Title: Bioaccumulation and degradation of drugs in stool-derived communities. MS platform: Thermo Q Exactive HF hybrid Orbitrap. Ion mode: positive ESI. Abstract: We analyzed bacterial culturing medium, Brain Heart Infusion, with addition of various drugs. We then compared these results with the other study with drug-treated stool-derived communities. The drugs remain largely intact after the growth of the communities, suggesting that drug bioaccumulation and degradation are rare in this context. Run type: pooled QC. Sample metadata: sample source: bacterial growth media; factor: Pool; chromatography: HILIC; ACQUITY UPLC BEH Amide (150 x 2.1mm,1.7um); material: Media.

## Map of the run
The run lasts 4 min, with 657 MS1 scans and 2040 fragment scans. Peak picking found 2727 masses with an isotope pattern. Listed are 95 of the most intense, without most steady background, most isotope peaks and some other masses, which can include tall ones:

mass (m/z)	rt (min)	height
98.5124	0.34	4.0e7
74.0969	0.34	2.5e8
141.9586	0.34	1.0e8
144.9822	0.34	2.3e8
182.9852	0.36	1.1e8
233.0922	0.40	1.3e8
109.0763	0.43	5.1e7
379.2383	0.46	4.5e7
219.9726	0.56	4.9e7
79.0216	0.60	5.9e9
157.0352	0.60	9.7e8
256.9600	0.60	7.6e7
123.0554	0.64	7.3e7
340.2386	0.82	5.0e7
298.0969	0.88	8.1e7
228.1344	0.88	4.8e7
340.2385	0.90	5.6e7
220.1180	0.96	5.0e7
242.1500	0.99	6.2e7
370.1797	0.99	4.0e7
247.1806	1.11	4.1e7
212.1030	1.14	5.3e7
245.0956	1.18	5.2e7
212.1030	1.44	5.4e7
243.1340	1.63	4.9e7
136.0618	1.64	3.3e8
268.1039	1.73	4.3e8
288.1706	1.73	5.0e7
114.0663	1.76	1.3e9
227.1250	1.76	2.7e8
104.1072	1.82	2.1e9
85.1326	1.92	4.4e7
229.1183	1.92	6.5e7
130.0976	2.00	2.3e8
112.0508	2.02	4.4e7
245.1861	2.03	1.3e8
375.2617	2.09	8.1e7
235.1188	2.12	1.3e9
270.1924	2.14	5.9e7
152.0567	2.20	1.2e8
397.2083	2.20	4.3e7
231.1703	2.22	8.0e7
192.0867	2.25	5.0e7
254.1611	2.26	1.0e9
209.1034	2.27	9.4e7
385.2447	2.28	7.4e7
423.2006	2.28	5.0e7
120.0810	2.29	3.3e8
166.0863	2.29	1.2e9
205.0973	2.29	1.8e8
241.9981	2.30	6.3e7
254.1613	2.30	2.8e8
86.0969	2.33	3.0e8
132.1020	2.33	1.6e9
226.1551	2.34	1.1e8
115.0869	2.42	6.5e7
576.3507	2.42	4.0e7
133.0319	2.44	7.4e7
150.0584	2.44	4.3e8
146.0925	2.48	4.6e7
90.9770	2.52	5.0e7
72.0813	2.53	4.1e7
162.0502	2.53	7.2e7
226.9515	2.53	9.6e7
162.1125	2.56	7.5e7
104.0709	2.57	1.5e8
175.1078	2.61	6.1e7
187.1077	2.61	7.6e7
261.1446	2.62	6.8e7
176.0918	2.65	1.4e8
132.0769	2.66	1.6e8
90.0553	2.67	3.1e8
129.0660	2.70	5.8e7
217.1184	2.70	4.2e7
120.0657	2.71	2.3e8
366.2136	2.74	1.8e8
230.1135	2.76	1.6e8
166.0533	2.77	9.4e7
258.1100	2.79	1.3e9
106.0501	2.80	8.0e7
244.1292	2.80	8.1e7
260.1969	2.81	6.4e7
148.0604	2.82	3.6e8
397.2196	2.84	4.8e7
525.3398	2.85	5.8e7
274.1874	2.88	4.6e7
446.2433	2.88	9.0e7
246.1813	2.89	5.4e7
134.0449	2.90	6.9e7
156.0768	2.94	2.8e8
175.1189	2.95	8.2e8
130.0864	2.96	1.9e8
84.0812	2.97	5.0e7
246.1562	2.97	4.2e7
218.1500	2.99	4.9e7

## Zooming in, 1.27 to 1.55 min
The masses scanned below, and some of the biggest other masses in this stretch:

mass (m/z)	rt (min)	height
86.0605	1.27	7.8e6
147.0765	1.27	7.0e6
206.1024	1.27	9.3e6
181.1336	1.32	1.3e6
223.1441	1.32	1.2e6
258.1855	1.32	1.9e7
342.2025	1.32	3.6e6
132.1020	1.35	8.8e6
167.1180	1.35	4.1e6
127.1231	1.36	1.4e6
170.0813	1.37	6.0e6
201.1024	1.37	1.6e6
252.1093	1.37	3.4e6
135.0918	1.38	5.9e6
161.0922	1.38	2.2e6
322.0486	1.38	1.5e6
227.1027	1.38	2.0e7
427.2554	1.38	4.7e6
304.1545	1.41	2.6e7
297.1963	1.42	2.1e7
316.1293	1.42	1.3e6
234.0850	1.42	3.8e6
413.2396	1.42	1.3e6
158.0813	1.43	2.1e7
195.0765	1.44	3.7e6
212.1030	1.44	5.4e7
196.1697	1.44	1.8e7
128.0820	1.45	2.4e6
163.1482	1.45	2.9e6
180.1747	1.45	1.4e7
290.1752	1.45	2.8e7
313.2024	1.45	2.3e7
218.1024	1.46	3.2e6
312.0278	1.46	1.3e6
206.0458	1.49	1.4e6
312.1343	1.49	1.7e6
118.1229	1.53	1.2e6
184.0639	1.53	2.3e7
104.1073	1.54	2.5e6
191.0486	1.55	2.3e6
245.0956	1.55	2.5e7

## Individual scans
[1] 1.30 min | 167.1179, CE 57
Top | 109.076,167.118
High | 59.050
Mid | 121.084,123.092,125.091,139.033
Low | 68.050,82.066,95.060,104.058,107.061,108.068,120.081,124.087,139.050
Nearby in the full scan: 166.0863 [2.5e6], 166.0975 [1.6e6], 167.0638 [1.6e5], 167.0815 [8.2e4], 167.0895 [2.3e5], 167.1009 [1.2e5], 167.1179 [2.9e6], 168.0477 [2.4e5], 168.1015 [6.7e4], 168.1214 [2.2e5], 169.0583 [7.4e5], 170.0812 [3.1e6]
Composition C9H15N2O+; not identified further.
Annotated peaks: 59.050 C3H7O+; 107.061 C6H7N2+; 109.076 C6H9N2+; 123.092 C7H11N2+; 167.118 C9H15N2O+ (precursor)

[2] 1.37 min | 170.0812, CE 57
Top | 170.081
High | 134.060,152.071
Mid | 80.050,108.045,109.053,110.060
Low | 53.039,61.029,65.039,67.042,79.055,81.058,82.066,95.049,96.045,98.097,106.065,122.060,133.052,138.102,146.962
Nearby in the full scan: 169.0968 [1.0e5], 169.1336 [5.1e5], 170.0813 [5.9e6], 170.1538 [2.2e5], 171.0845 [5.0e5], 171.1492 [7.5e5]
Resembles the [M+H]+ spectrum of Ginkgotoxin (COCc1c(CO)cnc(C)c1O, m/z 184.0968); the precursor differs by -CH2. 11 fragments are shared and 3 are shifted. So [M+H]+ of C8H11NO3. Likely change: one CH2 fewer (demethylated form or lower homolog). The formula is firmer than the structure.
Annotated peaks: 53.039 C4H5+; 65.039 C5H5+; 79.055 C6H7+; 80.050 C5H6N+; 82.066 C5H8N+; 95.049 C6H7O+; 96.045 C5H6NO+; 106.065 C7H8N+; 109.053 C6H7NO+•; 110.060 C6H8NO+; 134.060 C8H8NO+; 152.071 C8H10NO2+; 170.081 C8H12NO3+ (precursor)

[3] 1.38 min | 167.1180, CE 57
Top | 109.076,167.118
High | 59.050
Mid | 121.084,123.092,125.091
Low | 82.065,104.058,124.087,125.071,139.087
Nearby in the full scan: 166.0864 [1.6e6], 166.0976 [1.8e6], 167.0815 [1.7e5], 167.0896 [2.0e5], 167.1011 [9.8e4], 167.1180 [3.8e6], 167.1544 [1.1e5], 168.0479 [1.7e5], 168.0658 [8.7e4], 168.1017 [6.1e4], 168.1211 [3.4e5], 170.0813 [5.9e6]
Composition C9H15N2O+; not identified further.
Annotated peaks: 59.050 C3H7O+; 109.076 C6H9N2+; 123.092 C7H11N2+; 167.118 C9H15N2O+ (precursor)

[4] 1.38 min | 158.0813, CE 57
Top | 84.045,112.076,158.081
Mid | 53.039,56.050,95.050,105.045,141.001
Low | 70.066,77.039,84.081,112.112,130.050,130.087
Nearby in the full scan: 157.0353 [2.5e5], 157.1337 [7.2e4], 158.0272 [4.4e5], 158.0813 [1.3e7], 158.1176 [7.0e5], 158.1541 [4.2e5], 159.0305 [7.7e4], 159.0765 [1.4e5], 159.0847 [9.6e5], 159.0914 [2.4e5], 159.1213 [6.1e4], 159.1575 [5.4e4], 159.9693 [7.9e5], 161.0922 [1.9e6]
Composition C7H12NO3+; not identified further.
Annotated peaks: 53.039 C4H5+; 56.050 C3H6N+; 70.066 C4H8N+; 77.039 C6H5+; 84.045 C4H6NO+; 95.050 C6H7O+; 112.076 C6H10NO+; 130.050 C5H8NO3+; 130.087 C6H12NO2+; 158.081 C7H12NO3+ (precursor)

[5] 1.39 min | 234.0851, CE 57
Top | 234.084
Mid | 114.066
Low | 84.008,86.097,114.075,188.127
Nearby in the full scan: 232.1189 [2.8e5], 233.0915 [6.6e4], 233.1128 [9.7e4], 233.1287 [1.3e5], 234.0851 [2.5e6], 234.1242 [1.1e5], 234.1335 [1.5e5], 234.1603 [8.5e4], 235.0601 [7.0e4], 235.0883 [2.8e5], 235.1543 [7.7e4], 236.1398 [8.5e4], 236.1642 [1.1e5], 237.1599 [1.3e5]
Likely formula C9H13N3O3 ([M+Na]+, ion C9H13N3NaO3+). Likely class: Carboxylic acids and derivatives. This ion alone may not settle the call.
Annotated peaks: 84.008 C3H2NO2+; 86.097 C5H12N+; 114.066 C4H8N3O+; 234.084 C9H13N3NaO3+ (precursor)

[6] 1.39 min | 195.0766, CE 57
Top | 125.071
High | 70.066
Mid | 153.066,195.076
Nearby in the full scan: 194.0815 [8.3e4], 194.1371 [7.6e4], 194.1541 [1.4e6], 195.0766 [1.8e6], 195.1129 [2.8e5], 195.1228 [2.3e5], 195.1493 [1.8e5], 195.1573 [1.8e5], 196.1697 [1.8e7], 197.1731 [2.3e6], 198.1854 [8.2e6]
Composition C9H11N2O3+; not identified further.
Annotated peaks: 70.066 C4H8N+; 125.071 C6H9N2O+; 153.066 C7H9N2O2+; 195.076 C9H11N2O3+ (precursor)

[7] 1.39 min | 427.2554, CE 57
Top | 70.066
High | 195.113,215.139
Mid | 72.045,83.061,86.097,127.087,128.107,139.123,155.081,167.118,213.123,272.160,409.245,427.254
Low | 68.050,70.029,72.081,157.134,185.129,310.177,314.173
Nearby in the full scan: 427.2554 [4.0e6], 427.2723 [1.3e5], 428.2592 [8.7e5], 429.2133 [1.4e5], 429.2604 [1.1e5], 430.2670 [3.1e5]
Likely formula C20H34N4O6 ([M+H]+, ion C20H35N4O6+).
Structure candidates for C20H34N4O6 [M+H]+, most likely first: CC(=O)NC(CC(C)C)C(=O)NCC(=O)N1CCCC1C(=O)NC(C(=O)O)C(C)C (in silico) (0.12); not listed (0.88)
Annotated peaks: 70.066 C4H8N+; 72.045 C3H6NO+; 83.061 C4H7N2+; 86.097 C5H12N+; 127.087 C6H11N2O+; 128.107 C7H14NO+; 139.123 C8H15N2+; 155.081 C7H11N2O2+; 167.118 C9H15N2O+; 185.129 C9H17N2O2+; 195.113 C10H15N2O2+; 213.123 C10H17N2O3+; 215.139 C10H19N2O3+; 272.160 C12H22N3O4+; 409.245 C20H33N4O5+; 427.254 C20H35N4O6+ (precursor)

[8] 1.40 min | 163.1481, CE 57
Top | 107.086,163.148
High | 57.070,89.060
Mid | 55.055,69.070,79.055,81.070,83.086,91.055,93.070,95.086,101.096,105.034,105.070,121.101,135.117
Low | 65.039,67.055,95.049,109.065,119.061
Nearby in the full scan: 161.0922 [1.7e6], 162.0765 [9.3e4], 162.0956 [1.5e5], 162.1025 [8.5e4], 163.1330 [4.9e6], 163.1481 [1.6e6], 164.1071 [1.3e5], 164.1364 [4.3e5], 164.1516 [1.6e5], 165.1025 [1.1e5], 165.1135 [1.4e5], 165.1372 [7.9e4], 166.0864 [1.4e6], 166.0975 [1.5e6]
Composition C12H19+; not identified further.
Annotated peaks: 55.055 C4H7+; 57.070 C4H9+; 65.039 C5H5+; 69.070 C5H9+; 79.055 C6H7+; 81.070 C6H9+; 83.086 C6H11+; 91.055 C7H7+; 93.070 C7H9+; 95.086 C7H11+; 105.070 C8H9+; 107.086 C8H11+; 121.101 C9H13+; 135.117 C10H15+; 163.148 C12H19+ (precursor)

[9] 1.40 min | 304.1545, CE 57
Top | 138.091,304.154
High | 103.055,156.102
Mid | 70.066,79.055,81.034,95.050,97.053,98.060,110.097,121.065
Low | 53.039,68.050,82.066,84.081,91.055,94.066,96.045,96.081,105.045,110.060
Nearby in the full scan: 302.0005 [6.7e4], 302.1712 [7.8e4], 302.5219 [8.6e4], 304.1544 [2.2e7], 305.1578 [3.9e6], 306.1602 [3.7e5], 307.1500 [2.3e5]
Likely formula C17H21NO4 ([M+H]+, ion C17H22NO4+).
Structure candidates for C17H21NO4 [M+H]+, most likely first: CN1C2CC(OC(=O)C(O)Cc3ccccc3)CC1C1OC12 (0.05); CN1CCC(OC(=O)C(CO)c2ccccc2)CC1C1=CO1 (0.04); CN1C2CC3CC1C(O3)C2OC(=O)C(CO)c1ccccc1 (in silico) (0.04); not listed (0.87)
Annotated peaks: 53.039 C4H5+; 70.066 C4H8N+; 79.055 C6H7+; 81.034 C5H5O+; 82.066 C5H8N+; 91.055 C7H7+; 94.066 C6H8N+; 95.050 C6H7O+; 98.060 C5H8NO+; 103.055 C8H7+; 110.097 C7H12N+; 121.065 C8H9O+; 138.091 C8H12NO+; 156.102 C8H14NO2+; 304.154 C17H22NO4+ (precursor)

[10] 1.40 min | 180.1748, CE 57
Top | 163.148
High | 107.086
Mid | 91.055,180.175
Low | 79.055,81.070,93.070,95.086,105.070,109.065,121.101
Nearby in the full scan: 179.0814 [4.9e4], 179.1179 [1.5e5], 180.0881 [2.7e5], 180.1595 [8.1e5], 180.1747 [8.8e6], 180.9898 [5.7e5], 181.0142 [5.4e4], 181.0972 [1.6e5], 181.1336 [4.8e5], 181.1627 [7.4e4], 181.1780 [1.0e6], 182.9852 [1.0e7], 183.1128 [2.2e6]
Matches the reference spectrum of Memantine. Formula C12H21N, ion [M+H]+, structure CC12CC3CC(C)(C1)CC(N)(C3)C2.
Annotated peaks: 79.055 C6H7+; 81.070 C6H9+; 91.055 C7H7+; 93.070 C7H9+; 95.086 C7H11+; 107.086 C8H11+; 121.101 C9H13+; 163.148 C12H19+; 180.175 C12H22N+ (precursor)

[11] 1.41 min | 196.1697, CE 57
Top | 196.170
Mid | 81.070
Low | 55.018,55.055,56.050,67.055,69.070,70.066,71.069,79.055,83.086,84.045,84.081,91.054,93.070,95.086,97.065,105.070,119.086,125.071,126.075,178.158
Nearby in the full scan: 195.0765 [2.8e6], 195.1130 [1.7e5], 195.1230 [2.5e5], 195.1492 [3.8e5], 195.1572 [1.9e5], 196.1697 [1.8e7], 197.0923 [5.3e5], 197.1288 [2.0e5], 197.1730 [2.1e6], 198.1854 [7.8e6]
Likely formula C12H21NO ([M+H]+, ion C12H22NO+).
Structure candidates for C12H21NO [M+H]+, most likely first: 5-[(E)-oct-1-enyl]pyrrolidin-2-one, CCCCCCC=CC1CCC(=O)N1 (0.16); not listed (0.84)
Annotated peaks: 55.018 C3H3O+; 55.055 C4H7+; 56.050 C3H6N+; 67.055 C5H7+; 69.070 C5H9+; 70.066 C4H8N+; 79.055 C6H7+; 81.070 C6H9+; 83.086 C6H11+; 84.045 C4H6NO+; 84.081 C5H10N+; 91.054 C7H7+; 93.070 C7H9+; 95.086 C7H11+; 97.065 C6H9O+; 105.070 C8H9+; 119.086 C9H11+; 196.170 C12H22NO+ (precursor)

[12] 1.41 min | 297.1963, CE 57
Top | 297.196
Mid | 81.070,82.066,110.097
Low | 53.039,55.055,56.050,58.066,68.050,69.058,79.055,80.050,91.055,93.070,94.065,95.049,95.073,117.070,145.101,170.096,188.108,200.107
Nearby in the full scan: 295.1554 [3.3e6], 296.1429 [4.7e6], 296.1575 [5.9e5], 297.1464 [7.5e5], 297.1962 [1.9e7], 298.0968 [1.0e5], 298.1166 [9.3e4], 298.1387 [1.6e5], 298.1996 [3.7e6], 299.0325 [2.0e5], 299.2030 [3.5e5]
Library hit: Palonosetron; C19H24N2O; [M+H]+; c12c3cccc1C(=O)N(C1CN4CCC1CC4)CC2CCC3.
Annotated peaks: 53.039 C4H5+; 55.055 C4H7+; 56.050 C3H6N+; 68.050 C4H6N+; 79.055 C6H7+; 80.050 C5H6N+; 81.070 C6H9+; 82.066 C5H8N+; 91.055 C7H7+ benzyl/tropylium; 93.070 C7H9+; 94.065 C6H8N+; 110.097 C7H12N+ (piece *C1CN2CCC1CC2); 117.070 C9H9+; 145.101 C11H13+; 170.096 C12H12N+; 188.108 C12H14NO+ (piece *N1CC2CCCc3cccc(c32)C1=O); 200.107 C13H14NO+; 297.196 C19H25N2O+ (precursor)

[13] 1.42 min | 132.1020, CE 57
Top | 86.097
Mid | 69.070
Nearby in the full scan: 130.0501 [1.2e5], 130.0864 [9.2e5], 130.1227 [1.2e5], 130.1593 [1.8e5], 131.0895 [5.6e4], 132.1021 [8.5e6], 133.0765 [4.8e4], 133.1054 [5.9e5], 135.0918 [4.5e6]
Composition C6H14NO2+; not identified further.
Annotated peaks: 69.070 C5H9+; 86.097 C5H12N+

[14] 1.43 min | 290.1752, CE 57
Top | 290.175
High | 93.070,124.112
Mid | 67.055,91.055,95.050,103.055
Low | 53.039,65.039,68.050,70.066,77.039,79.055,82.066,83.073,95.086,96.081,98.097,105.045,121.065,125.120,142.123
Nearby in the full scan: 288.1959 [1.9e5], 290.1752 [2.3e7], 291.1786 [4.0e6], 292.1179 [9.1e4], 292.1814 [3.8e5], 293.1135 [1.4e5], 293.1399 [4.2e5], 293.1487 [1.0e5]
Composition C17H24NO3+; not identified further.
Annotated peaks: 53.039 C4H5+; 67.055 C5H7+; 68.050 C4H6N+; 82.066 C5H8N+; 91.055 C7H7+; 93.070 C7H9+; 95.050 C6H7O+; 103.055 C8H7+; 124.112 C8H14N+; 290.175 C17H24NO3+ (precursor)

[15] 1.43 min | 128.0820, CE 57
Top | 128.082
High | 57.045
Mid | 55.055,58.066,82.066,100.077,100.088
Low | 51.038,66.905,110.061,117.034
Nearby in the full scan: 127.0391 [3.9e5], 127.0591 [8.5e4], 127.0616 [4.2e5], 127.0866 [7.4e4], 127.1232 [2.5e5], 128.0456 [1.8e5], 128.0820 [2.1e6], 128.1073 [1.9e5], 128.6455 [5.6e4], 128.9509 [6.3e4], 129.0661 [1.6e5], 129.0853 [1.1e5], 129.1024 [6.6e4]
Composition C5H10N3O+; not identified further.
Structure candidates for C5H9N3O [M+H]+, most likely first: 2-imino-1,5-dimethylimidazolidin-4-one, CC1C(=O)NC(=N)N1C (0.08); 2-imino-1,3-dimethylimidazolidin-4-one, CN1CC(=O)N(C)C1=N (0.06); 5-methyl-2-methyliminoimidazolidin-4-one, CN=C1NC(=O)C(C)N1 (0.05); not listed (0.81)
Annotated peaks: 55.055 C4H7+; 57.045 C2H5N2+; 58.066 C3H8N+; 100.088 C4H10N3+; 128.082 C5H10N3O+ (precursor)

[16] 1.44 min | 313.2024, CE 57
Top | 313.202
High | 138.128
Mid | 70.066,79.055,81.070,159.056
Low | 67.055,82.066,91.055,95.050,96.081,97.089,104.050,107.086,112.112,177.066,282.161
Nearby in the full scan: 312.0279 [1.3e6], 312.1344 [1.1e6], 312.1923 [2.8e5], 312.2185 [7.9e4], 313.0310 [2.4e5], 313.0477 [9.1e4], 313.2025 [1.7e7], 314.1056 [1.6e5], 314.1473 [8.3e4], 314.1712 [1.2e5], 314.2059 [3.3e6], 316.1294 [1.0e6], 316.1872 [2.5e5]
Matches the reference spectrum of Granisetron. Formula C18H24N4O, ion [M+H]+, structure CN1C2CCCC1CC(NC(=O)c1nn(C)c3ccccc13)C2.
Annotated peaks: 67.055 C5H7+; 70.066 C4H8N+; 79.055 C6H7+; 81.070 C6H9+; 82.066 C5H8N+; 91.055 C7H7+; 95.050 C6H7O+; 96.081 C6H10N+; 104.050 C7H6N+; 107.086 C8H11+; 112.112 C7H14N+; 138.128 C9H16N+ (piece *C1CC2CCCC(C1)N2C); 159.056 C9H7N2O+ (piece *C(=O)c1nn(C)c2ccccc12); 282.161 C17H20N3O+; 313.202 C18H25N4O+ (precursor)

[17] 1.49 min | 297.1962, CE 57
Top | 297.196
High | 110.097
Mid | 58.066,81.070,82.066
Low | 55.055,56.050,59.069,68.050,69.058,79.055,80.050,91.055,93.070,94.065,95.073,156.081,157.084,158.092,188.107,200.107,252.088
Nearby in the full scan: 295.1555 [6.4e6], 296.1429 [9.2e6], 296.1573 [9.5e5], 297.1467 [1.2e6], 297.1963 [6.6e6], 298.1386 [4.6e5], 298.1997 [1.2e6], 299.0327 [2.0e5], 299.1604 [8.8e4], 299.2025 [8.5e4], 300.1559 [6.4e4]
Formula C19H24N2O, ion [M+H]+. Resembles Palonosetron (O=C1c2cccc3c2C(CCC3)CN1C1CN2CCC1CC2) but not peak for peak; possibly an isomer.
Annotated peaks: 55.055 C4H7+; 56.050 C3H6N+; 68.050 C4H6N+; 79.055 C6H7+; 81.070 C6H9+; 82.066 C5H8N+; 91.055 C7H7+; 93.070 C7H9+; 110.097 C7H12N+; 188.107 C12H14NO+; 200.107 C13H14NO+; 297.196 C19H25N2O+ (precursor)

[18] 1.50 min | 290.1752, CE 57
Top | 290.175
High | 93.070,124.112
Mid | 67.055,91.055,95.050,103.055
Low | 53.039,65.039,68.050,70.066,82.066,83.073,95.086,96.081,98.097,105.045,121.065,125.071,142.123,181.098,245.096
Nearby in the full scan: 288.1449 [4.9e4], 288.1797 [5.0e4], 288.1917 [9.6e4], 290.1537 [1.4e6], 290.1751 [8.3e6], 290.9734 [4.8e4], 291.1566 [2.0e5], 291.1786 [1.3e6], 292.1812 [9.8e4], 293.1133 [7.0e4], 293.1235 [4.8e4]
Composition C17H24NO3+; not identified further.
Annotated peaks: 53.039 C4H5+; 67.055 C5H7+; 68.050 C4H6N+; 70.066 C4H8N+; 82.066 C5H8N+; 91.055 C7H7+; 93.070 C7H9+; 95.050 C6H7O+; 103.055 C8H7+; 124.112 C8H14N+; 142.123 C8H16NO+; 290.175 C17H24NO3+ (precursor)

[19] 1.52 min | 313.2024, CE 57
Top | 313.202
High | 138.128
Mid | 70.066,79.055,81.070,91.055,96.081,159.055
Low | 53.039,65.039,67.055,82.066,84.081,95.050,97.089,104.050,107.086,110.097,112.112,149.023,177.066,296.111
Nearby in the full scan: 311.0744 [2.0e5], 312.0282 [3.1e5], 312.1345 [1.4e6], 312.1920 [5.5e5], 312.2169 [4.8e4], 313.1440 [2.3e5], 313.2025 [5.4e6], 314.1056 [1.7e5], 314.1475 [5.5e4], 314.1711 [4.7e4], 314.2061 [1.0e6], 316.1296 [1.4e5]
Level 2: Granisetron | C18H24N4O | [M+H]+ | C12CCCC(CC(NC(=O)c3nn(C)c4ccccc34)C1)N2C.
Annotated peaks: 53.039 C4H5+; 67.055 C5H7+; 70.066 C4H8N+; 79.055 C6H7+; 81.070 C6H9+; 82.066 C5H8N+; 84.081 C5H10N+ tetrahydropyridinium (piperidine type); 91.055 C7H7+; 95.050 C6H7O+; 96.081 C6H10N+; 104.050 C7H6N+; 107.086 C8H11+; 110.097 C7H12N+; 112.112 C7H14N+; 138.128 C9H16N+ (piece *C1CC2CCCC(C1)N2C); 159.055 C9H7N2O+ (piece *C(=O)c1nn(C)c2ccccc12); 313.202 C18H25N4O+ (precursor)

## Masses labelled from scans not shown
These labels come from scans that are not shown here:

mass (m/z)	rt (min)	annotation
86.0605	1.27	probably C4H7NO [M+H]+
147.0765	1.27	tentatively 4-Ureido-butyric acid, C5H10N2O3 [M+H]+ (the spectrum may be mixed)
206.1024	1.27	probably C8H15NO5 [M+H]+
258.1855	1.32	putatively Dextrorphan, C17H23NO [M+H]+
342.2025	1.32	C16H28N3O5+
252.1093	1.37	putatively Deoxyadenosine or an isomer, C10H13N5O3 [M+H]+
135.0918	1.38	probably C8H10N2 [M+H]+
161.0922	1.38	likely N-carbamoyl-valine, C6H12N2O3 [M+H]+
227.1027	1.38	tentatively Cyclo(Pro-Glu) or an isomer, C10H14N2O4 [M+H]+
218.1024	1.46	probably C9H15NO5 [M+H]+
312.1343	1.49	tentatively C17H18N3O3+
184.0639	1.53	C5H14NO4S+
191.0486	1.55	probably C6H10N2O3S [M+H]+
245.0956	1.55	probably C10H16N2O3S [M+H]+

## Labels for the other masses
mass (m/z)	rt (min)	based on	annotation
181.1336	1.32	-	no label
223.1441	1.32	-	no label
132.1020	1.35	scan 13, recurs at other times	C6H14NO2+ (perhaps background, or a peak's tail)
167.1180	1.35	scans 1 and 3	C9H15N2O+
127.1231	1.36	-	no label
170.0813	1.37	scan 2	probably C8H11NO3 [M+H]+
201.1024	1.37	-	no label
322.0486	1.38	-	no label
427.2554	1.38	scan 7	probably C20H34N4O6 [M+H]+
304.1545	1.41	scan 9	probably C17H21NO4 [M+H]+
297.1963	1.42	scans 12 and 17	putatively Palonosetron, C19H24N2O [M+H]+
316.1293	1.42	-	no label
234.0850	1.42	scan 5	probably C9H13N3O3 [M+Na]+
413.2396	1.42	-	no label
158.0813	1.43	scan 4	C7H12NO3+
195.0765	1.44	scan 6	C9H11N2O3+
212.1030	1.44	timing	probably [M+H]+ of the molecule that gives 234.0850 (C9H13N3O3)
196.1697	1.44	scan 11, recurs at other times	probably C12H21NO [M+H]+ (perhaps background, or a peak's tail)
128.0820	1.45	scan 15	C5H10N3O+
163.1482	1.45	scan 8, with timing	probably [M+H-NH3]+ of the molecule that gives 180.1747 (putatively Memantine)
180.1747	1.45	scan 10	putatively Memantine, C12H21N [M+H]+
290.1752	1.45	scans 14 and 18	C17H24NO3+
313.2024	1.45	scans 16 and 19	putatively Granisetron, C18H24N4O [M+H]+
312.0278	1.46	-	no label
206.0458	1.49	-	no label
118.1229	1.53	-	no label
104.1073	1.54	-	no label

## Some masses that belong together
- At 1.42 min, 2 masses probably come from one molecule, C9H13N3O3: 234.0850 [M+Na]+ and 212.1030 [M+H]+.
- At 1.45 min, 2 masses probably come from one molecule, putatively Memantine (C12H21N): 180.1747 [M+H]+ and 163.1482 [M+H-NH3]+.